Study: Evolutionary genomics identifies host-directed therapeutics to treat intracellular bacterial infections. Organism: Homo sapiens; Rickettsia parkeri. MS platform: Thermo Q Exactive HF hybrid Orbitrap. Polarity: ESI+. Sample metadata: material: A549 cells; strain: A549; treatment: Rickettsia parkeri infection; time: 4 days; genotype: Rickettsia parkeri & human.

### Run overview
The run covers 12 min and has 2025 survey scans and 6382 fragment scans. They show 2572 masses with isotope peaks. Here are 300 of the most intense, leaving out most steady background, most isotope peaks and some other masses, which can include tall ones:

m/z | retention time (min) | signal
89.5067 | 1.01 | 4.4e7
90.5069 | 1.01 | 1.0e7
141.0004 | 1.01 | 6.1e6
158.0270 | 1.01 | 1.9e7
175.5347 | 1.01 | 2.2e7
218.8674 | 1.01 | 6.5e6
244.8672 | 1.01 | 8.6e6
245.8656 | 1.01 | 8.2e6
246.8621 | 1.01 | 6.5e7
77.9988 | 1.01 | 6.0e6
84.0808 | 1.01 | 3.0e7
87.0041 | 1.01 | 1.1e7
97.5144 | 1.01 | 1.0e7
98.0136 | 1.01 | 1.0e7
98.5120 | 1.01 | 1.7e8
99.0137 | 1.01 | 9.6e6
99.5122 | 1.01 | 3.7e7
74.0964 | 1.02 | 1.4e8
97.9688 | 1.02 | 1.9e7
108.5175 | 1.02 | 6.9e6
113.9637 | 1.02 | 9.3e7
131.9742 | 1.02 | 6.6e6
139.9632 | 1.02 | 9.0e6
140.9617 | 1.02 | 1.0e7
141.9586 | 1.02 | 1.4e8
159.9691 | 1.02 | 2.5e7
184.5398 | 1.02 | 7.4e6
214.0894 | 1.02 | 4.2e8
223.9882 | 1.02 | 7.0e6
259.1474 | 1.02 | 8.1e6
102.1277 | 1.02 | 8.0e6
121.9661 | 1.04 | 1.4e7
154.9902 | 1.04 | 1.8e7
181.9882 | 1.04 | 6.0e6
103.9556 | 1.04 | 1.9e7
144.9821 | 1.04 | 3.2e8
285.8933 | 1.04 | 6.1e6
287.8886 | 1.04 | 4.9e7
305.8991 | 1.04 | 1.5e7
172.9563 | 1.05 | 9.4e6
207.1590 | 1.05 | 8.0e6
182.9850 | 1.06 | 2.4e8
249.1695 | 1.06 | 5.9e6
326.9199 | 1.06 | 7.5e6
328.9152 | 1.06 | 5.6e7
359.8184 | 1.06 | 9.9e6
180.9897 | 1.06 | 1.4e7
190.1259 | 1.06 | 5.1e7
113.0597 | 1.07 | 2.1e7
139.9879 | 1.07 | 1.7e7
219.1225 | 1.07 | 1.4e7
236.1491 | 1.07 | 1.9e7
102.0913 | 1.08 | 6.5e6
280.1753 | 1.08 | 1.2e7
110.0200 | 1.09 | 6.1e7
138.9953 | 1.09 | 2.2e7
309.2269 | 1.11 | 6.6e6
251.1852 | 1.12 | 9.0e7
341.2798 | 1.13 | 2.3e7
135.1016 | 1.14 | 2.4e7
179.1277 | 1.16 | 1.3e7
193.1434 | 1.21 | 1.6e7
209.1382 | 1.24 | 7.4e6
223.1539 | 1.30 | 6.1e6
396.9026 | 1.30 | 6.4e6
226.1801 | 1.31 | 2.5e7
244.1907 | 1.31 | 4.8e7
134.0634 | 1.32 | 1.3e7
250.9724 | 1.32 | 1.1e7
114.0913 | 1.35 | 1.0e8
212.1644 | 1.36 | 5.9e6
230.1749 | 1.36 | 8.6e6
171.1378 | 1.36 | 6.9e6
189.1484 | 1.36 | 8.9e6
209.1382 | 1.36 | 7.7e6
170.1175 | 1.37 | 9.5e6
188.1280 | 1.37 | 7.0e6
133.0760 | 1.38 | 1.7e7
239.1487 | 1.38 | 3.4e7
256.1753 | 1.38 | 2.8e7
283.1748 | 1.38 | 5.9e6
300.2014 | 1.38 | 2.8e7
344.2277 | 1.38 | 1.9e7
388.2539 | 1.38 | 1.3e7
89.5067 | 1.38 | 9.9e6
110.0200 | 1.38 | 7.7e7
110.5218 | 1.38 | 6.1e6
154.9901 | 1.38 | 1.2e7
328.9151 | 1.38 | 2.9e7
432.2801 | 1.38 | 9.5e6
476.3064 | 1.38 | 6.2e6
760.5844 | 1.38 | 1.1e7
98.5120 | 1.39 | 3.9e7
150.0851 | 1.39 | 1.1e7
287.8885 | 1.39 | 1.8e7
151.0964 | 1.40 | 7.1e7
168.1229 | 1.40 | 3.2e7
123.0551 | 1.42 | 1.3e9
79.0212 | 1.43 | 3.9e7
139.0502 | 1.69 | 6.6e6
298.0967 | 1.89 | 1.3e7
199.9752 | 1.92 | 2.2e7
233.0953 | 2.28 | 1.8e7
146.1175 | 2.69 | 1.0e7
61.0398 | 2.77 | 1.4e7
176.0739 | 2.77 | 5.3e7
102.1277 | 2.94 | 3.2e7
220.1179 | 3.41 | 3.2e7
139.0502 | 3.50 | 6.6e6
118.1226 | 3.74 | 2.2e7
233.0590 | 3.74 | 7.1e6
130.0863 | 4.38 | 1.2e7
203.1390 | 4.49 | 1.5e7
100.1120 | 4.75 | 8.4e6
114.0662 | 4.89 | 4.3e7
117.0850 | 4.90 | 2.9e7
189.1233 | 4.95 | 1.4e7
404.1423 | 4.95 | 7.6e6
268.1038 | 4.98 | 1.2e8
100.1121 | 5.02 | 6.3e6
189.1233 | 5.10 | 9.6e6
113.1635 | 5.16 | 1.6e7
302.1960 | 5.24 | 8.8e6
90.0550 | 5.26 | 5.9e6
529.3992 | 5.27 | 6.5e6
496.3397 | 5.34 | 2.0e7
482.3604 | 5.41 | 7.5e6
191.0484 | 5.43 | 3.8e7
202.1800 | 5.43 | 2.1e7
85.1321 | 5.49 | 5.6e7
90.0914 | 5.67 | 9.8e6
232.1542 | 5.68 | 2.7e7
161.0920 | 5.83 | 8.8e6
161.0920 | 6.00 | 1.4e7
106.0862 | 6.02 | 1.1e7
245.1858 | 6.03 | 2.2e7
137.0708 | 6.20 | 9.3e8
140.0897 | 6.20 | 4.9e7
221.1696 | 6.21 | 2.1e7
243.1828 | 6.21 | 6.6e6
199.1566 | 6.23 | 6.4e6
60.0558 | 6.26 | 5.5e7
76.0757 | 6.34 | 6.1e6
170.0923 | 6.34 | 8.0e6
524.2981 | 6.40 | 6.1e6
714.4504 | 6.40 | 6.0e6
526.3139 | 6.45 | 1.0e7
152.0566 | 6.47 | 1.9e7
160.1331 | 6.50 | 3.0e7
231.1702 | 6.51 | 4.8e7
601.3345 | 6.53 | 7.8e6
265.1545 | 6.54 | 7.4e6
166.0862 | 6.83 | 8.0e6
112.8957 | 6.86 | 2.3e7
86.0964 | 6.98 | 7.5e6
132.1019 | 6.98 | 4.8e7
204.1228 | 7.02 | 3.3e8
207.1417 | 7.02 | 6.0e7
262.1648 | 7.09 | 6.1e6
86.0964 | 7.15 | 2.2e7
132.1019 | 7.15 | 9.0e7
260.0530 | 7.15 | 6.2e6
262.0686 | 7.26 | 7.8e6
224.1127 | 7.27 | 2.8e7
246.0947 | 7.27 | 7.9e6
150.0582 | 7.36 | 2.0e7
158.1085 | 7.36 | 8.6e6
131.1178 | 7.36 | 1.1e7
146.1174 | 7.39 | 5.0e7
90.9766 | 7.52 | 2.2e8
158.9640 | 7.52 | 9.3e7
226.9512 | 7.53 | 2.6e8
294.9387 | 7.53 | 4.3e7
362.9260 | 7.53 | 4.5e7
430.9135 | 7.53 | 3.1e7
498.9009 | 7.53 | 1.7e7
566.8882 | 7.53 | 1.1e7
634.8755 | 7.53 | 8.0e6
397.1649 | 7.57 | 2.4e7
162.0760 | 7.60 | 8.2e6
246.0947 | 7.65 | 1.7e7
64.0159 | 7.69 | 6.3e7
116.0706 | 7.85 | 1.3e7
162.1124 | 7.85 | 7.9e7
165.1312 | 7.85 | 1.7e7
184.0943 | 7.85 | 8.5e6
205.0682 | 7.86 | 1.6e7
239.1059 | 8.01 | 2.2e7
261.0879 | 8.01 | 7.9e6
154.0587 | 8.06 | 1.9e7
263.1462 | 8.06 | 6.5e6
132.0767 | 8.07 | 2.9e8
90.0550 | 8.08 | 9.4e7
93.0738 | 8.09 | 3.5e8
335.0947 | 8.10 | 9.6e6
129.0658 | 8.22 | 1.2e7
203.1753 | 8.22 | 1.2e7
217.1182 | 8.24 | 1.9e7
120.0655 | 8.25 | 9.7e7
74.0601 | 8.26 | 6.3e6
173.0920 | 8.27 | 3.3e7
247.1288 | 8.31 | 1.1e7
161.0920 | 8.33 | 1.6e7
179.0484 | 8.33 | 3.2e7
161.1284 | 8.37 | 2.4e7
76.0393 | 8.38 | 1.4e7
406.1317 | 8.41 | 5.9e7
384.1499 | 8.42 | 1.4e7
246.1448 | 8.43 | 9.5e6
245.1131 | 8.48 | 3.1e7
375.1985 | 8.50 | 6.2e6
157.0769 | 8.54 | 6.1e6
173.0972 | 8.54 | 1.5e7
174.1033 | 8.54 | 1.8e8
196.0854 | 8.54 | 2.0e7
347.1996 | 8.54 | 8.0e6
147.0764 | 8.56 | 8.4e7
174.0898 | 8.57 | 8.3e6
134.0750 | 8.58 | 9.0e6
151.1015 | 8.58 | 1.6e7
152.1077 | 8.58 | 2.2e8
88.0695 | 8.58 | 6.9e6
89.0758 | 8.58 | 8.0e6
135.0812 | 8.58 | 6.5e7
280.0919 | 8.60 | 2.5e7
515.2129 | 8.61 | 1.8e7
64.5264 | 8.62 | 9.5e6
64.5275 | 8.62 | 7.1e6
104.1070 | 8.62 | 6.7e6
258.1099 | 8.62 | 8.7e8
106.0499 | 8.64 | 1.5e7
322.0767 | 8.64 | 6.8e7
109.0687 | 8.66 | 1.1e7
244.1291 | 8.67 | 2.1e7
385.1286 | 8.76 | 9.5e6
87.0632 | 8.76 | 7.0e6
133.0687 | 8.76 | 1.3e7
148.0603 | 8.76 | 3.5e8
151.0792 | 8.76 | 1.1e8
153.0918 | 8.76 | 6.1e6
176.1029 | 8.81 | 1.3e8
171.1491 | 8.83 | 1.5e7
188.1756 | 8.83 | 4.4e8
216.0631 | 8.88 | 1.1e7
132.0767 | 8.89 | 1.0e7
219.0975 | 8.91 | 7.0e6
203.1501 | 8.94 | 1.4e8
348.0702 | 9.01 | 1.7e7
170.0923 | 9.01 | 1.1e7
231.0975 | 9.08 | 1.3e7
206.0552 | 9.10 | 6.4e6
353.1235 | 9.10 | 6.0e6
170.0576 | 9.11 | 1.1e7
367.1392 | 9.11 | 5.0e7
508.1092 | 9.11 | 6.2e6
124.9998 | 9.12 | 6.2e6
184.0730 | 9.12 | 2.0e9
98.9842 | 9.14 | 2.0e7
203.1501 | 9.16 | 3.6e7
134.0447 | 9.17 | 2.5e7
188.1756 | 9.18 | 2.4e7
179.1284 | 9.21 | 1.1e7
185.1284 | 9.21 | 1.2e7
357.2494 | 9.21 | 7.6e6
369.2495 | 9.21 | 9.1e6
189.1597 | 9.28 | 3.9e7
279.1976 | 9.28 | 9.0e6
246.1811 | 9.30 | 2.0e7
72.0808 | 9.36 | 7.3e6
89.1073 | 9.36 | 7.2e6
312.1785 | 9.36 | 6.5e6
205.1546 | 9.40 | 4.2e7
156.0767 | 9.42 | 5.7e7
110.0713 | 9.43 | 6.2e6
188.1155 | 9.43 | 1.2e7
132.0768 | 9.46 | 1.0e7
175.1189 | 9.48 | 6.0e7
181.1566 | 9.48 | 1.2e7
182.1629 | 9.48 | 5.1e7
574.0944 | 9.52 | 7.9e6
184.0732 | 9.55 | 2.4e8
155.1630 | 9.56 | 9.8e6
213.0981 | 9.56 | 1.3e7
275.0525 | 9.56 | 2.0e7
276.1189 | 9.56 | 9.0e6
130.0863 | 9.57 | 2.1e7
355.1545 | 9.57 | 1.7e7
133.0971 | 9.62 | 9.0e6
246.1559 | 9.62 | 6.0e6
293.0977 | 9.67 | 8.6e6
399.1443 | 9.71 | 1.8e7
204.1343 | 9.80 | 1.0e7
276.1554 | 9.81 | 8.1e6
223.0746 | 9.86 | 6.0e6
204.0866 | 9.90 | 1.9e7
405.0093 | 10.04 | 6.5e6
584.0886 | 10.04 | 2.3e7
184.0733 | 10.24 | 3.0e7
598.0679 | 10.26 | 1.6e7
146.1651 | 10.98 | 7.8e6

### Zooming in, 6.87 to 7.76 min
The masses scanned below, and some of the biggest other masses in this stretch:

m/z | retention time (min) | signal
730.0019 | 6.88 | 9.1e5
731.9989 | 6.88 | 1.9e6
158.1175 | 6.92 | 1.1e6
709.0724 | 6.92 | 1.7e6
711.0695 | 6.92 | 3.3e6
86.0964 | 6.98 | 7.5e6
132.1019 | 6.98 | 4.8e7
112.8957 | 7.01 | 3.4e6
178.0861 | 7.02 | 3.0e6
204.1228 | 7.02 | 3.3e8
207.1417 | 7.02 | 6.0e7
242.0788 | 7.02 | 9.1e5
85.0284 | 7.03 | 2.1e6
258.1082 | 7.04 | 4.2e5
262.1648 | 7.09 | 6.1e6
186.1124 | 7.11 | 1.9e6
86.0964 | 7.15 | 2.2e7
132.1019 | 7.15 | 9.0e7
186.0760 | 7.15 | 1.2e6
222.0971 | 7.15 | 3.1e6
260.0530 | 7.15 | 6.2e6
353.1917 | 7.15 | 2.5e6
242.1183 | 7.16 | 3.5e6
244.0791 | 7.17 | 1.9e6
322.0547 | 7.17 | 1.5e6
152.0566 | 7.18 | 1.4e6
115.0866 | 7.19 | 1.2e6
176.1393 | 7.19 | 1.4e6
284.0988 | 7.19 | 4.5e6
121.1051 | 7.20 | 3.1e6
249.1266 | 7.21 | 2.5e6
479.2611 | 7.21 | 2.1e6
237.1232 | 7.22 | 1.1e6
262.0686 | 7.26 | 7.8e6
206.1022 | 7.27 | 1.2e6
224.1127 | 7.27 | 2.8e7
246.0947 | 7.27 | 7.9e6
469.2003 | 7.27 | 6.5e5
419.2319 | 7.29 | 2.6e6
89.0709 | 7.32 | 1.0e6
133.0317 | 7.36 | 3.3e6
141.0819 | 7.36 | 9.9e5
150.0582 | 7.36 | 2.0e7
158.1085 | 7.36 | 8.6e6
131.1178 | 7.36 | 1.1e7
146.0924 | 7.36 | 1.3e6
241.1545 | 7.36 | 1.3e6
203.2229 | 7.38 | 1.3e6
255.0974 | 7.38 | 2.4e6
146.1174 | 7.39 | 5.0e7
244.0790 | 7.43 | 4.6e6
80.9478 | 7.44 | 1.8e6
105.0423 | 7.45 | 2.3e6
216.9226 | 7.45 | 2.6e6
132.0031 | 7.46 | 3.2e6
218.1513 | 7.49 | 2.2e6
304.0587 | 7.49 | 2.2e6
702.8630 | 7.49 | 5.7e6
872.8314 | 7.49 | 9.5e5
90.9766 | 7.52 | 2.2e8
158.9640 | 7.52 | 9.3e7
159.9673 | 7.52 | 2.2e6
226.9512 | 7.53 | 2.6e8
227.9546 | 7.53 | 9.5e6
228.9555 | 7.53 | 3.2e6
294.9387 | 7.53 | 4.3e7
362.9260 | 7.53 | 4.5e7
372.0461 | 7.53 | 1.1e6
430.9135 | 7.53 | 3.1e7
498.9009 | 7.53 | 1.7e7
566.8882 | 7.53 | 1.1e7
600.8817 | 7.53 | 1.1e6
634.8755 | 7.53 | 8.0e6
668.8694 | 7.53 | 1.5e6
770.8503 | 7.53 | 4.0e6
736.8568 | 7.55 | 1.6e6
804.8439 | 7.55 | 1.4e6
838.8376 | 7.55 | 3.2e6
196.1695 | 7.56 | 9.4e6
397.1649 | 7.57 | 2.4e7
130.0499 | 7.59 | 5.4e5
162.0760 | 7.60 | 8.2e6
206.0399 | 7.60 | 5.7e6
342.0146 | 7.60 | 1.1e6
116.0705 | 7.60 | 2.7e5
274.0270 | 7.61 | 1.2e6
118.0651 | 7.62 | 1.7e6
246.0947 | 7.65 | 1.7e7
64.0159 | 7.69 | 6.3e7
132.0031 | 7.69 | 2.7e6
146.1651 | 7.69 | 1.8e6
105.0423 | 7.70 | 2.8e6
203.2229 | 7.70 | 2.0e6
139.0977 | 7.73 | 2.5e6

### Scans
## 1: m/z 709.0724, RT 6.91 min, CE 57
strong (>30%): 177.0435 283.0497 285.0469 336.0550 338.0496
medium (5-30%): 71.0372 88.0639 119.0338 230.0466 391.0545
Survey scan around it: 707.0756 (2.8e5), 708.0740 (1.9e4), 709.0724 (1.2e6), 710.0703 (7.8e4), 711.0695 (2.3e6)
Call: By mass alone: 119.0338 C4H7O4+. Ranked ion formulas (unconfirmed): C29H27O17P2+, score 0.36.

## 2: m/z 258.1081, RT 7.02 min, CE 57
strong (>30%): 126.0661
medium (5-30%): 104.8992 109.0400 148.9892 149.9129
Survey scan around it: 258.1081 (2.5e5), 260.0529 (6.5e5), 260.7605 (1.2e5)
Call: Ion formula C10H16N3O5+; adduct and structure open.
Possible structures for C10H15N3O5 [M+H]+ (probability):
- 5-Methylcytidine, Cc1cn(C2OC(CO)C(O)C2O)c(=O)nc1N, p=11%
- none of these, p=89%
Annotated peaks:
- 109.0400: C5H5N2O+
- 126.0661: C5H8N3O+

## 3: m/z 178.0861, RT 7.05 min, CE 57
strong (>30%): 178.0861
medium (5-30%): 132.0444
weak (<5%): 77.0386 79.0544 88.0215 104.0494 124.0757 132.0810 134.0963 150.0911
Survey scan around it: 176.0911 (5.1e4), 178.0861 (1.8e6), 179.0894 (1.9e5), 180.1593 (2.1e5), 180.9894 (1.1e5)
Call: Ion formula C10H12NO2+; adduct and structure open.
Annotated peaks:
- 77.0386: C6H5+
- 79.0544: C6H7+ loss of C4H5NO2
- 104.0494: C7H6N+ loss of C3H6O2
- 124.0757: C7H10NO+ loss of C3H2O
- 132.0444: C8H6NO+ loss of C2H6O
- 132.0810: C9H10N+ loss of CH2O2
- 134.0963: C9H12N+ loss of CO2
- 150.0911: C9H12NO+ loss of CO
- 178.0861: precursor

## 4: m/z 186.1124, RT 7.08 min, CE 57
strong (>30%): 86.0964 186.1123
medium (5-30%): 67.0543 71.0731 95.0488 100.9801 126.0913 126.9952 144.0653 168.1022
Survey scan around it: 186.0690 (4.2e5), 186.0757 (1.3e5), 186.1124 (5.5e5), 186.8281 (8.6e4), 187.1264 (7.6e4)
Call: Ion formula C9H16NO3+; adduct and structure open.
Annotated peaks:
- 67.0543: C5H7+
- 86.0964: C5H12N+
- 95.0488: C6H7O+ loss of C3H9NO2
- 126.0913: C7H12NO+ loss of C2H4O2
- 144.0653: C6H10NO3+ loss of C3H6
- 168.1022: C9H14NO2+ loss of H2O
- 186.1123: precursor

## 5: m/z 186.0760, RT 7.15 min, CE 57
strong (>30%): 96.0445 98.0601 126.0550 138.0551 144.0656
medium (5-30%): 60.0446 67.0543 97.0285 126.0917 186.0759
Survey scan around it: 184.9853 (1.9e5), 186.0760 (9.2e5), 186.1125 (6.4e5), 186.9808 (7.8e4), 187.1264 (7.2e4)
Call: Ion formula C8H12NO4+; adduct and structure open. Possibly formed in the source.
Annotated peaks:
- 60.0446: C2H6NO+
- 67.0543: C5H7+
- 96.0445: C5H6NO+ loss of C3H6O3
- 97.0285: C5H5O2+ loss of C3H7NO2
- 98.0601: C5H8NO+ loss of C3H4O3
- 126.0550: C6H8NO2+ loss of C2H4O2
- 138.0551: C7H8NO2+ loss of CH4O2
- 144.0656: C6H10NO3+ loss of C2H2O
- 186.0759: precursor

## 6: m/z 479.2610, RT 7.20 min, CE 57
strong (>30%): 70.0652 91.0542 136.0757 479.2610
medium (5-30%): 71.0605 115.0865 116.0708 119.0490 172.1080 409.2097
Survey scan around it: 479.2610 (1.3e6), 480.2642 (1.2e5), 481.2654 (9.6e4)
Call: Ion C22H35N6O6+, likely [M+H]+ of C22H34N6O6; structure open.
Annotated peaks:
- 70.0652: C4H8N+
- 71.0605: C3H7N2+
- 91.0542: C7H7+
- 115.0865: C5H11N2O+
- 116.0708: C5H10NO2+
- 119.0490: C8H7O+
- 136.0757: C8H10NO+
- 172.1080: C7H14N3O2+
- 479.2610: precursor

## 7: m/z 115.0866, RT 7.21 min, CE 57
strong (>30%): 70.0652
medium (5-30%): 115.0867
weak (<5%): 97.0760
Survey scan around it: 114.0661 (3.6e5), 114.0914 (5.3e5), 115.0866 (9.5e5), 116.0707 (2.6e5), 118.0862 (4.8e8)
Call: Elutes with scan 6, whose fragments include this mass, so it may be a piece formed before the scan. From this scan alone: Ion formula C5H11N2O+; adduct and structure open. Likely class: Carboxylic acids and derivatives.
Possible structures (probability):
- 3-aminopiperidin-2-one, NC1CCCNC1=O as [M+H]+, p=34%
- Ornithine, NCCCC(N)C(=O)O as [M+H-H2O]+, p=28%
- prolinamide, NC(=O)C1CCCN1 as [M+H]+, p=7%
- none of these, p=31%
Annotated peaks:
- 70.0652: C4H8N+ loss of CH3NO
- 97.0760: C5H9N2+ loss of H2O
- 115.0867: precursor

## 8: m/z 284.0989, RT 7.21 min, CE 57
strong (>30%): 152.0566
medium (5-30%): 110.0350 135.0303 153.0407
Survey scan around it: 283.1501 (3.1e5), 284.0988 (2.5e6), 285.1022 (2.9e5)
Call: Ion C10H14N5O5+, likely [M+H]+ of C10H13N5O5; structure open. Likely class: Purine nucleosides.
Possible structures for C10H13N5O5 [M+H]+ (probability):
- Guanosine, Nc1nc2c(ncn2C2OC(CO)C(O)C2O)c(=O)[nH]1, p=43%
- none of these, p=57%
Annotated peaks:
- 110.0350: C4H4N3O+
- 135.0303: C5H3N4O+
- 152.0566: C5H6N5O+
- 153.0407: C5H5N4O2+

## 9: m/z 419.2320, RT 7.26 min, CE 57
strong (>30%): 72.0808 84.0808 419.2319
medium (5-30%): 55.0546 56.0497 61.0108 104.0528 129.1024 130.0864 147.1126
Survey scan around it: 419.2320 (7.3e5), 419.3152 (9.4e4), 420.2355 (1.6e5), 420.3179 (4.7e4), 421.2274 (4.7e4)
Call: Ion C18H35N4O5S+, likely [M+H]+ of C18H34N4O5S; structure open. Likely class: Polypeptides.
Possible structures for C18H34N4O5S [M+H]+ (probability):
- CSCCC(NC(C)=O)C(=O)NC(C(=O)NC(CCCCN)C(=O)O)C(C)C (in silico), p=22%
- none of these, p=78%
Annotated peaks:
- 55.0546: C4H7+
- 56.0497: C3H6N+
- 61.0108: C2H5S+
- 72.0808: C4H10N+
- 84.0808: C5H10N+
- 104.0528: C4H10NS+
- 129.1024: C6H13N2O+
- 130.0864: C6H12NO2+
- 147.1126: C6H15N2O2+
- 419.2319: precursor

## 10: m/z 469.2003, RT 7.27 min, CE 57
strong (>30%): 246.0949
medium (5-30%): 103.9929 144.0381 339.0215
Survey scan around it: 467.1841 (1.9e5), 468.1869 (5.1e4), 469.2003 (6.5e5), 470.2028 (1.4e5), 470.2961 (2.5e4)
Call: Ion C16H34N2NaO12+, likely [2M+Na]+ of C8H17NO6; structure open. Likely class: Organooxygen compounds. Another ion of the same compound would help confirm this.
Annotated peaks:
- 246.0949: C8H17NNaO6+

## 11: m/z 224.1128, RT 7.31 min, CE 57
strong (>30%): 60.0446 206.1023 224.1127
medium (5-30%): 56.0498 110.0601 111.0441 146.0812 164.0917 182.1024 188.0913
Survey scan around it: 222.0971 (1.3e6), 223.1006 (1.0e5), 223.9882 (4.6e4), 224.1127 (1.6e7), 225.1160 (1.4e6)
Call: Appears at about the same time as scan 10, and together they fit one molecule, C8H17NO6, as [2M+Na]+ there and [M+H]+ here. That would make the ion C8H18NO6+.
Possible structures for C8H17NO6 [M+H]+ (probability):
- N-(1,3,4,5,6-pentahydroxyhexan-2-yl)acetamide, CC(=O)NC(CO)C(O)C(O)C(O)CO, p=45%
- N-[(2S,3R,4R,5R)-2,3,4,5,6-pentahydroxyhexyl]acetamide, CC(=O)NCC(O)C(O)C(O)C(O)CO, p=10%
- CC(=O)NC(CO)C(O)C(CO)OCO, p=4%
- none of these, p=41%
Annotated peaks:
- 56.0498: C3H6N+
- 60.0446: C2H6NO+
- 110.0601: C6H8NO+
- 111.0441: C6H7O2+
- 146.0812: C6H12NO3+ loss of C2H6O3
- 164.0917: C6H14NO4+ loss of C2H4O2
- 182.1024: C6H16NO5+ loss of C2H2O
- 188.0913: C8H14NO4+ loss of 2 H2O
- 206.1023: C8H16NO5+ loss of H2O
- 224.1127: precursor

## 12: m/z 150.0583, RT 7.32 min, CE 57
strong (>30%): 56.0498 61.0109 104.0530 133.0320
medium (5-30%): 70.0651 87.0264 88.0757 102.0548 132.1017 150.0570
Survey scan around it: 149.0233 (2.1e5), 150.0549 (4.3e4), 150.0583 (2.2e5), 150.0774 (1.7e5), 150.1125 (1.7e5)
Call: Neutral formula C5H11NO2S ([M+H]+); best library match Methionine, SMILES CSCCC(N)C(=O)O. Compound class: Organic acids and derivatives > Carboxylic acids and derivatives.
Annotated peaks:
- 56.0498: C3H6N+ loss of C2H6O2S
- 61.0109: C2H5S+ loss of C3H7NO2
- 87.0264: C4H7S+ loss of CH5NO2
- 102.0548: C4H8NO2+ loss of CH4S
- 104.0530: C4H10NS+ loss of CH2O2
- 133.0320: C5H9O2S+ loss of NH3
- 150.0570: precursor

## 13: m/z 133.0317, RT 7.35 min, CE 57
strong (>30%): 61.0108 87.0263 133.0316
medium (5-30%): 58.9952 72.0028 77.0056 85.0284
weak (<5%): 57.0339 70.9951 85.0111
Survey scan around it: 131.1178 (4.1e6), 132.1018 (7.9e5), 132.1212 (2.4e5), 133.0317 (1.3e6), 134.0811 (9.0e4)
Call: Elutes with scan 12, and together they fit one molecule, C5H11NO2S, as [M+H]+ there and [M+H-NH3]+ here. So this ion is probably C5H9O2S+.
Annotated peaks:
- 57.0339: C3H5O+ loss of C2H4OS
- 58.9952: C2H3S+ loss of C3H6O2
- 61.0108: C2H5S+ loss of C3H4O2
- 70.9951: C3H3S+ loss of C2H6O2
- 77.0056: C2H5OS+ loss of C3H4O
- 85.0111: C4H5S+ loss of CH4O2
- 85.0284: C4H5O2+ loss of CH4S
- 87.0263: C4H7S+ loss of CH2O2
- 133.0316: precursor

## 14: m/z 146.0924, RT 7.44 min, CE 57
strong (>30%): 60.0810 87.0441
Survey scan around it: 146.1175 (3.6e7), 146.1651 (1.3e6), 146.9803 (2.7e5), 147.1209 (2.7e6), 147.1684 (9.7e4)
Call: Ion formula C5H12N3O2+; adduct and structure open.
Possible structures for C5H11N3O2 [M+H]+ (probability):
- 4-guanidinobutanoic acid, NC(N)=NCCCC(=O)O, p=26%
- none of these, p=74%
Annotated peaks:
- 60.0810: C3H10N+ loss of C2H2N2O2
- 87.0441: C4H7O2+ loss of CH5N3

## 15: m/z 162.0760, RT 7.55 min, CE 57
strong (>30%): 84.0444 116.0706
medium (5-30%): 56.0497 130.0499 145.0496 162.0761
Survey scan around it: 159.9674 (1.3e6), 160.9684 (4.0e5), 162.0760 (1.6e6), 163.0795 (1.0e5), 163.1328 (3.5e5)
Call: Neutral formula C6H11NO4 ([M+H]+); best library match Glutamic acid gamma methyl ester, SMILES COC(=O)CCC(N)C(=O)O.
Annotated peaks:
- 56.0497: C3H6N+
- 84.0444: C4H6NO+ loss of C2H6O3
- 116.0706: C5H10NO2+ loss of CH2O2
- 130.0499: C5H8NO3+ loss of CH4O
- 145.0496: C6H9O4+ loss of NH3
- 162.0761: precursor

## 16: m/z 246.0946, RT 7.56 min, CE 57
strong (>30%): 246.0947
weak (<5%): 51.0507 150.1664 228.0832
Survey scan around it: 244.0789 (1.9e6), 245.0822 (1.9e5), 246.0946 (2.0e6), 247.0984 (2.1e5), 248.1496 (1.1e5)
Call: Ion formula C8H17NNaO6+; adduct and structure open. This scan alone may not settle the call.

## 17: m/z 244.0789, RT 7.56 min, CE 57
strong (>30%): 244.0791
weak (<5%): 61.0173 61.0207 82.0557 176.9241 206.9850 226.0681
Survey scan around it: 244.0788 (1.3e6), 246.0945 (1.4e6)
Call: Tentative composition C8H15NNaO6+. This scan alone may not settle the call.

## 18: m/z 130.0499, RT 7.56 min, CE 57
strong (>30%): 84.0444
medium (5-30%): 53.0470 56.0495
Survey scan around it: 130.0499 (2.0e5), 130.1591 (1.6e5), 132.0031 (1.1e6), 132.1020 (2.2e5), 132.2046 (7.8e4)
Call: Ion formula C5H8NO3+; adduct and structure open. Possibly formed in the source.
Annotated peaks:
- 56.0495: C3H6N+ loss of C2H2O3
- 84.0444: C4H6NO+ loss of CH2O2

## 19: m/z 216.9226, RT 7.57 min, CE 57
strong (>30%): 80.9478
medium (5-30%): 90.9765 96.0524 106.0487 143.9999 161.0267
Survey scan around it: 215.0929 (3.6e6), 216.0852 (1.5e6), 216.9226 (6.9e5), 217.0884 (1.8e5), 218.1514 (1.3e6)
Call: Reads as inorganic or metal-containing ion.

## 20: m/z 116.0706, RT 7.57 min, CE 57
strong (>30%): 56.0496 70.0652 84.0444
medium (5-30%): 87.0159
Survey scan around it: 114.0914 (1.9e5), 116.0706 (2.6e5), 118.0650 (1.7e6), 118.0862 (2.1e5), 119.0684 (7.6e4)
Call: Ion formula C5H10NO2+; adduct and structure open. Possibly formed in the source.
Annotated peaks:
- 56.0496: C3H6N+ loss of C2H4O2
- 70.0652: C4H8N+ loss of CH2O2
- 84.0444: C4H6NO+ loss of CH4O

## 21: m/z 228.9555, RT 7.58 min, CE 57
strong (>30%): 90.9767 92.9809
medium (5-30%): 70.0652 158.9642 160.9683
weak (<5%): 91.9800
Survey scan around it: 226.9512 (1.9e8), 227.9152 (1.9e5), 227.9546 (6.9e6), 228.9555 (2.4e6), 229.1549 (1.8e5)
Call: Reads as inorganic or metal-containing ion.

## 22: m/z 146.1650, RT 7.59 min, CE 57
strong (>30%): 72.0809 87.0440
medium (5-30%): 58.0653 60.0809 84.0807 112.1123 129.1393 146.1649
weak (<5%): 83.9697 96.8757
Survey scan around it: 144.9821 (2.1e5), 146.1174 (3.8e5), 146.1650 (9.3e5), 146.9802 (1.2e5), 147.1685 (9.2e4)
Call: [M+H]+ of spermidine (C7H19N3); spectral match. NCCCCNCCCN. Belongs to Organic nitrogen compounds > Organonitrogen compounds.
Annotated peaks:
- 58.0653: C3H8N+ loss of C4H12N2
- 72.0809: C4H10N+ (piece *CCCCN)
- 129.1393: C7H17N2+ loss of NH3
- 146.1649: precursor

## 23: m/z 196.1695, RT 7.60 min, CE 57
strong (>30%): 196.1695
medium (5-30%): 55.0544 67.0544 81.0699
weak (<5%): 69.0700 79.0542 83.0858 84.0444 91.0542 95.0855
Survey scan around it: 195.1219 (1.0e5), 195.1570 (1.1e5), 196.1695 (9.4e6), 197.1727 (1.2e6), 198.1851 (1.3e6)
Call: Ion C12H22NO+, likely [M+H]+ of C12H21NO; structure open.
Possible structures for C12H21NO [M+H]+ (probability):
- 5-[(E)-oct-1-enyl]pyrrolidin-2-one, CCCCCCC=CC1CCC(=O)N1, p=16%
- none of these, p=84%
Annotated peaks:
- 55.0544: C4H7+
- 67.0544: C5H7+
- 69.0700: C5H9+
- 79.0542: C6H7+
- 81.0699: C6H9+
- 83.0858: C6H11+
- 84.0444: C4H6NO+
- 91.0542: C7H7+
- 95.0855: C7H11+
- 196.1695: precursor

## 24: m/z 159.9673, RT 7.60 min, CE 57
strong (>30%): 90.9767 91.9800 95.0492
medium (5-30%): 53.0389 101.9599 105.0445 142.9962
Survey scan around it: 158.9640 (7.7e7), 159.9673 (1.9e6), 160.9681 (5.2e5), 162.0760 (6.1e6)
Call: Unassigned.

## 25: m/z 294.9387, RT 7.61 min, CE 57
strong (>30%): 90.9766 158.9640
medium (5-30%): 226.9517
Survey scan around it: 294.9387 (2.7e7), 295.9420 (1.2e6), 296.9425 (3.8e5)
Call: Reads as salt cluster ion.

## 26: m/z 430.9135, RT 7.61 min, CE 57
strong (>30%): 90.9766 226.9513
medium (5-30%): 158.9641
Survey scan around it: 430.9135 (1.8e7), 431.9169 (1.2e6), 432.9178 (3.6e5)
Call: Reads as salt cluster ion.

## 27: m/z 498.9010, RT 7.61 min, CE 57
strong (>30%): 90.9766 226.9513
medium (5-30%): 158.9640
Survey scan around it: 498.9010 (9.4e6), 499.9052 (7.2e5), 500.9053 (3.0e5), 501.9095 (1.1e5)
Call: Reads as salt cluster ion.

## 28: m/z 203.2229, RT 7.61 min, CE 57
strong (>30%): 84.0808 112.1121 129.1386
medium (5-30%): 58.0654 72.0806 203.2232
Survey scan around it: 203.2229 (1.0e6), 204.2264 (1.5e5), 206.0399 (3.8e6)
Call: C10H26N4, seen as [M+H]+. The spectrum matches Spermine, NCCCNCCCCNCCCN (MSI level 2). Belongs to Organonitrogen compounds.
Annotated peaks:
- 58.0654: C3H8N+
- 72.0806: C4H10N+
- 84.0808: C5H10N+
- 129.1386: C7H17N2+ (piece *CCCCNCCCN)
- 203.2232: precursor

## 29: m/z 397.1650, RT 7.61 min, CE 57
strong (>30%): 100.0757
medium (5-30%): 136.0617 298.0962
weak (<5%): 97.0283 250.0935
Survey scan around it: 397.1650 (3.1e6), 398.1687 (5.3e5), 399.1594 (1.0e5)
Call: Likely CC(=O)NCCC[S+](C)CC1OC(n2cnc3c(N)ncnc32)C(O)C1O (C16H25N6O4S, [M]+). Likely class: 5'-deoxyribonucleosides.
Possible structures for C16H25N6O4S [M]+ (probability):
- CC(=O)NCCC[S+](C)CC1OC(n2cnc3c(N)ncnc32)C(O)C1O, p=76%
- none of these, p=24%
Annotated peaks:
- 97.0283: C5H5O2+
- 100.0757: C5H10NO+ (piece *CCCNC(C)=O)
- 136.0617: C5H6N5+ protonated adenine
- 250.0935: C10H12N5O3+ (piece *CC1OC(n2cnc3c(N)ncnc32)C(O)C1O)
- 298.0962: C11H16N5O3S+ loss of C5H9NO

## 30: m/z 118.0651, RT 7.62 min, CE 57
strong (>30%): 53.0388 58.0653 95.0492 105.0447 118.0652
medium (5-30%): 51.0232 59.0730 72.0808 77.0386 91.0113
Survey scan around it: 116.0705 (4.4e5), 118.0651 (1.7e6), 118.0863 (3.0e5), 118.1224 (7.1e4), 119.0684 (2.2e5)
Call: Ion formula C8H8N+; adduct and structure open.

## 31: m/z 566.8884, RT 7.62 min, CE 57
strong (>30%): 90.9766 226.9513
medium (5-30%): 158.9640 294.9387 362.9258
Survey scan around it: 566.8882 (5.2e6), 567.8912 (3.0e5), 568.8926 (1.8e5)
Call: Reads as salt cluster ion.

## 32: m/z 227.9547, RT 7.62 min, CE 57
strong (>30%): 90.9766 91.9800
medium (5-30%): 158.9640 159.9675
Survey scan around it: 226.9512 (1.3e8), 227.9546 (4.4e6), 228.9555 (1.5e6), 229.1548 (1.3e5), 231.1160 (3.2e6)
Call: Reads as inorganic or metal-containing ion.

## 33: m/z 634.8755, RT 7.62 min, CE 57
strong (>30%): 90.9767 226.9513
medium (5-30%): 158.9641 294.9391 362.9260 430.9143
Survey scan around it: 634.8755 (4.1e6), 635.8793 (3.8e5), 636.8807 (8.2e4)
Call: Reads as salt cluster ion.

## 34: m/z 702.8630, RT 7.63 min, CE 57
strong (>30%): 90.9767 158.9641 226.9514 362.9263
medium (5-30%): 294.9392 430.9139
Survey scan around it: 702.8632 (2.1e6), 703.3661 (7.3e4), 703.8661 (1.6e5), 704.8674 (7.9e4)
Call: Reads as salt cluster ion.

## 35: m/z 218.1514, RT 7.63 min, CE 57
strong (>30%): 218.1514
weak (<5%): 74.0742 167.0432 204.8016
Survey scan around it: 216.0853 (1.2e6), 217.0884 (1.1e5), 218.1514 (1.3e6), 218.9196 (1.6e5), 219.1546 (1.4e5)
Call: Ion formula C12H21NNaO+; adduct and structure open. Another ion of the same compound would help confirm this.

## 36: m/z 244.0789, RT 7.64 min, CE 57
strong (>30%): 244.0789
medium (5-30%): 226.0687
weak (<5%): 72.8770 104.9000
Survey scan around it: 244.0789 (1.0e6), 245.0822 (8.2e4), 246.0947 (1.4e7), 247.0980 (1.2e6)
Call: Tentative composition C8H15NNaO6+.
Annotated peaks:
- 226.0687: C8H13NNaO5+ loss of H2O
- 244.0789: precursor

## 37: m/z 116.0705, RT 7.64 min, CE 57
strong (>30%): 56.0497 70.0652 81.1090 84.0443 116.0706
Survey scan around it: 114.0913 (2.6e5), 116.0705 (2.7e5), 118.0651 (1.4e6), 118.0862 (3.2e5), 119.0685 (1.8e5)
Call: Ion formula C5H10NO2+; adduct and structure open. Possibly formed in the source.
Annotated peaks:
- 56.0497: C3H6N+ loss of C2H4O2
- 70.0652: C4H8N+ loss of CH2O2
- 84.0443: C4H6NO+ loss of CH4O
- 116.0706: precursor

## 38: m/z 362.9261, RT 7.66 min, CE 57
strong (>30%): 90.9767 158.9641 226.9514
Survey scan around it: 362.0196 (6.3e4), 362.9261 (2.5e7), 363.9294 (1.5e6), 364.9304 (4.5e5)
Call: Reads as salt cluster ion.

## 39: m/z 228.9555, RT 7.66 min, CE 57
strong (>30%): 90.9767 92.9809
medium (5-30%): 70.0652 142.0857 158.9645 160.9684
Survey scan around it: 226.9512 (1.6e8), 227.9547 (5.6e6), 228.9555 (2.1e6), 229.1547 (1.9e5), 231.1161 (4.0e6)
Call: Reads as inorganic or metal-containing ion.

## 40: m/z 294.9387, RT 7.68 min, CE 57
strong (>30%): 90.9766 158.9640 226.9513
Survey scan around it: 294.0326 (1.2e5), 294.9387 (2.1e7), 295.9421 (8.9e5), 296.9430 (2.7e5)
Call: Reads as salt cluster ion.

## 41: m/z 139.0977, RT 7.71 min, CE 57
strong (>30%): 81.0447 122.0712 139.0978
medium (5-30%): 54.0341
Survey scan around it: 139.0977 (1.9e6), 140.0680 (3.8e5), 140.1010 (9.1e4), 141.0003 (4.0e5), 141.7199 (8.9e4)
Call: Ion formula C6H11N4+; adduct and structure open. Likely class: Diazines.
Annotated peaks:
- 54.0341: C3H4N+ loss of C3H7N3
- 81.0447: C4H5N2+ loss of C2H6N2
- 122.0712: C6H8N3+ loss of NH3
- 139.0978: precursor

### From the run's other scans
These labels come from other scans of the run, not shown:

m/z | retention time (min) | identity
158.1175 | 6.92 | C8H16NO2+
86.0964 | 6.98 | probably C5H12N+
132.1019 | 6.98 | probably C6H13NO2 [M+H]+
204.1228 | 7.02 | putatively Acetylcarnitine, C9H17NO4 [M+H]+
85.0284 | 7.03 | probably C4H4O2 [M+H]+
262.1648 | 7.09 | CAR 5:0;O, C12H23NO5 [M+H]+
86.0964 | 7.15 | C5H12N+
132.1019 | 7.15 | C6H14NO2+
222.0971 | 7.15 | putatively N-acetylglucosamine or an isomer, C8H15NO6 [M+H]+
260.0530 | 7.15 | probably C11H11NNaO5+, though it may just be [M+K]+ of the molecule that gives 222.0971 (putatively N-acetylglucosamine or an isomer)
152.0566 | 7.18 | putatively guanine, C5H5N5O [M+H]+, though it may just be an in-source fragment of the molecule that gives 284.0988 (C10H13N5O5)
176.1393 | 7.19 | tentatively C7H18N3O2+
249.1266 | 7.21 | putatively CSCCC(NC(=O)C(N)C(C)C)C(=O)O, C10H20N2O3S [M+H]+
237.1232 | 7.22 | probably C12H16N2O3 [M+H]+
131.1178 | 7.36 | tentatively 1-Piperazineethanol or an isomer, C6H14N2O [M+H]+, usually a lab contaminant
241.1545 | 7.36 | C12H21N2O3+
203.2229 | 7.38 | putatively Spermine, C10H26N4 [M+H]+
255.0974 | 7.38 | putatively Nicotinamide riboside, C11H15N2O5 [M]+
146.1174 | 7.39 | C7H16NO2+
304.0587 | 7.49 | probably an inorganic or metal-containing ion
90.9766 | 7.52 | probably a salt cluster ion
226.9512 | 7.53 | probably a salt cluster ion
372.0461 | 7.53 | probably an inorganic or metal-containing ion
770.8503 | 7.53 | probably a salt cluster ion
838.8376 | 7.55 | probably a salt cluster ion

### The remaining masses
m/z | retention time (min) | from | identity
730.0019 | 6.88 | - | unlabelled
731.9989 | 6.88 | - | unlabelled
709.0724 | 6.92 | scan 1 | unlabelled
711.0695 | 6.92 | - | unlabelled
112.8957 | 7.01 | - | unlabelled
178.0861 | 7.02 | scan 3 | C10H12NO2+
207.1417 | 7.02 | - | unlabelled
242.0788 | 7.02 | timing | probably [M+K]+ of the molecule that gives 204.1228 (putatively Acetylcarnitine)
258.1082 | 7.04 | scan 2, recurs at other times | C10H16N3O5+ (perhaps background, or a peak's tail)
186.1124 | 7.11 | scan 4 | C9H16NO3+
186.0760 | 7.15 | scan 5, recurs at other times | C8H12NO4+ (perhaps background, or a peak's tail)
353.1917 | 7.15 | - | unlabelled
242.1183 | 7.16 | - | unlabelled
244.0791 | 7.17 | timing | probably [M+Na]+ of the molecule that gives 222.0971 (putatively N-acetylglucosamine or an isomer)
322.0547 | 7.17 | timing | probably [M+K]+ of the molecule that gives 284.0988 (C10H13N5O5)
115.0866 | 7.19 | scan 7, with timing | C5H11N2O+, probably an in-source fragment of the molecule that gives 479.2611 (C22H34N6O6)
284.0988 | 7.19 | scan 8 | probably C10H13N5O5 [M+H]+
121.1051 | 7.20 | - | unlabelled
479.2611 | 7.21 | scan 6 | probably C22H34N6O6 [M+H]+
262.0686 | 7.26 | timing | probably [M+K]+ of the molecule that gives 224.1127 (C8H17NO6)
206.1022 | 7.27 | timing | probably [M+H-H2O]+ of the molecule that gives 224.1127 (C8H17NO6)
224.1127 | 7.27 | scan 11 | probably C8H17NO6 [M+H]+
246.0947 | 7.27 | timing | probably [M+Na]+ of the molecule that gives 224.1127 (C8H17NO6)
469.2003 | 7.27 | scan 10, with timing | probably [2M+Na]+ of the molecule that gives 224.1127 (C8H17NO6)
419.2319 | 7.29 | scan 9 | probably C18H34N4O5S [M+H]+
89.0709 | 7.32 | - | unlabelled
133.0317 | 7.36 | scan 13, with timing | probably [M+H-NH3]+ of the molecule that gives 150.0582 (putatively Methionine)
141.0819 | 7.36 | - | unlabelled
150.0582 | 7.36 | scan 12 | putatively Methionine, C5H11NO2S [M+H]+
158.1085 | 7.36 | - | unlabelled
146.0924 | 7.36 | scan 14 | C5H12N3O2+
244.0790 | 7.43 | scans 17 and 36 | tentatively C8H15NNaO6+
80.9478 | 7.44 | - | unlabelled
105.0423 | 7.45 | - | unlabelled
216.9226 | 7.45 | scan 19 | probably an inorganic or metal-containing ion
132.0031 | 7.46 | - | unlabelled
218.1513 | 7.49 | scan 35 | probably C12H21NNaO+
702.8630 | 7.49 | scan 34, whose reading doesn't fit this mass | unlabelled
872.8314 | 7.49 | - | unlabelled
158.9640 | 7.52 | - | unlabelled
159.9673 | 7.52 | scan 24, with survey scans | probably an isotope peak of 158.9640
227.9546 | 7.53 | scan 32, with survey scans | probably an isotope peak of 226.9512
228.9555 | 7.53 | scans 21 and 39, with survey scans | probably an isotope peak of 226.9512
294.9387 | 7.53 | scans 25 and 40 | probably a salt cluster ion
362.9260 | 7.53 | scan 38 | probably a salt cluster ion
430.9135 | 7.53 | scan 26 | probably a salt cluster ion
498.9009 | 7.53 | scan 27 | probably a salt cluster ion
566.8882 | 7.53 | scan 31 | probably a salt cluster ion
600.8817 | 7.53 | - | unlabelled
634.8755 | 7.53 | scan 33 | probably a salt cluster ion
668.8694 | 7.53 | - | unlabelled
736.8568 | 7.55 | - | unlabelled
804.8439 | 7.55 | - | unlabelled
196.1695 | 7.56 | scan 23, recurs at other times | probably C12H21NO [M+H]+ (perhaps background, or a peak's tail)
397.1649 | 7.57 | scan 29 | likely CC(=O)NCCC[S+](C)CC1OC(n2cnc3c(N)ncnc32)C(O)C1O, C16H25N6O4S [M]+
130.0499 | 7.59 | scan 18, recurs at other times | C5H8NO3+ (perhaps background, or a peak's tail)
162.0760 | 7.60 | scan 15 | putatively Glutamic acid gamma methyl ester, C6H11NO4 [M+H]+
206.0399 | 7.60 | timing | probably [M+2Na-H]+ of the molecule that gives 162.0760 (putatively Glutamic acid gamma methyl ester)
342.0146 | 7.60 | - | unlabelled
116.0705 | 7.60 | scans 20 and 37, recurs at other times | C5H10NO2+ (perhaps background, or a peak's tail)
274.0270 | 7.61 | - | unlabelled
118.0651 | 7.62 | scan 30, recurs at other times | probably C8H8N+ (perhaps background, or a peak's tail)
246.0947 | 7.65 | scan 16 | probably C8H17NNaO6+
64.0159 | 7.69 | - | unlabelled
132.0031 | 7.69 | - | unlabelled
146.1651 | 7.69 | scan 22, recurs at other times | putatively spermidine, C7H19N3 [M+H]+ (perhaps background, or a peak's tail)
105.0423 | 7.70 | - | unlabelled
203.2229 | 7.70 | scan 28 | putatively Spermine, C10H26N4 [M+H]+
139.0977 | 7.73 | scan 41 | C6H11N4+

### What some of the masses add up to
- At 7.02 min, 2 masses probably come from one molecule, putatively Acetylcarnitine (C9H17NO4): 204.1228 [M+H]+ and 242.0788 [M+K]+.
- At 7.15 min, 2 masses probably come from one molecule, putatively N-acetylglucosamine or an isomer (C8H15NO6): 222.0971 [M+H]+ and 244.0791 [M+Na]+.
- At 7.19 min, 2 masses probably come from one molecule, C10H13N5O5: 284.0988 [M+H]+ and 322.0547 [M+K]+.
- At 7.21 min, 2 masses probably come from one molecule, C22H34N6O6: 479.2611 [M+H]+ and 115.0866 fragment.
- At 7.27 min, 5 masses probably come from one molecule, C8H17NO6: 224.1127 [M+H]+, 246.0947 [M+Na]+, 262.0686 [M+K]+, 206.1022 [M+H-H2O]+ and 469.2003 [2M+Na]+.
- At 7.36 min, 2 masses probably come from one molecule, putatively Methionine (C5H11NO2S): 150.0582 [M+H]+ and 133.0317 [M+H-NH3]+.
- At 7.60 min, 2 masses probably come from one molecule, putatively Glutamic acid gamma methyl ester (C6H11NO4): 162.0760 [M+H]+ and 206.0399 [M+2Na-H]+.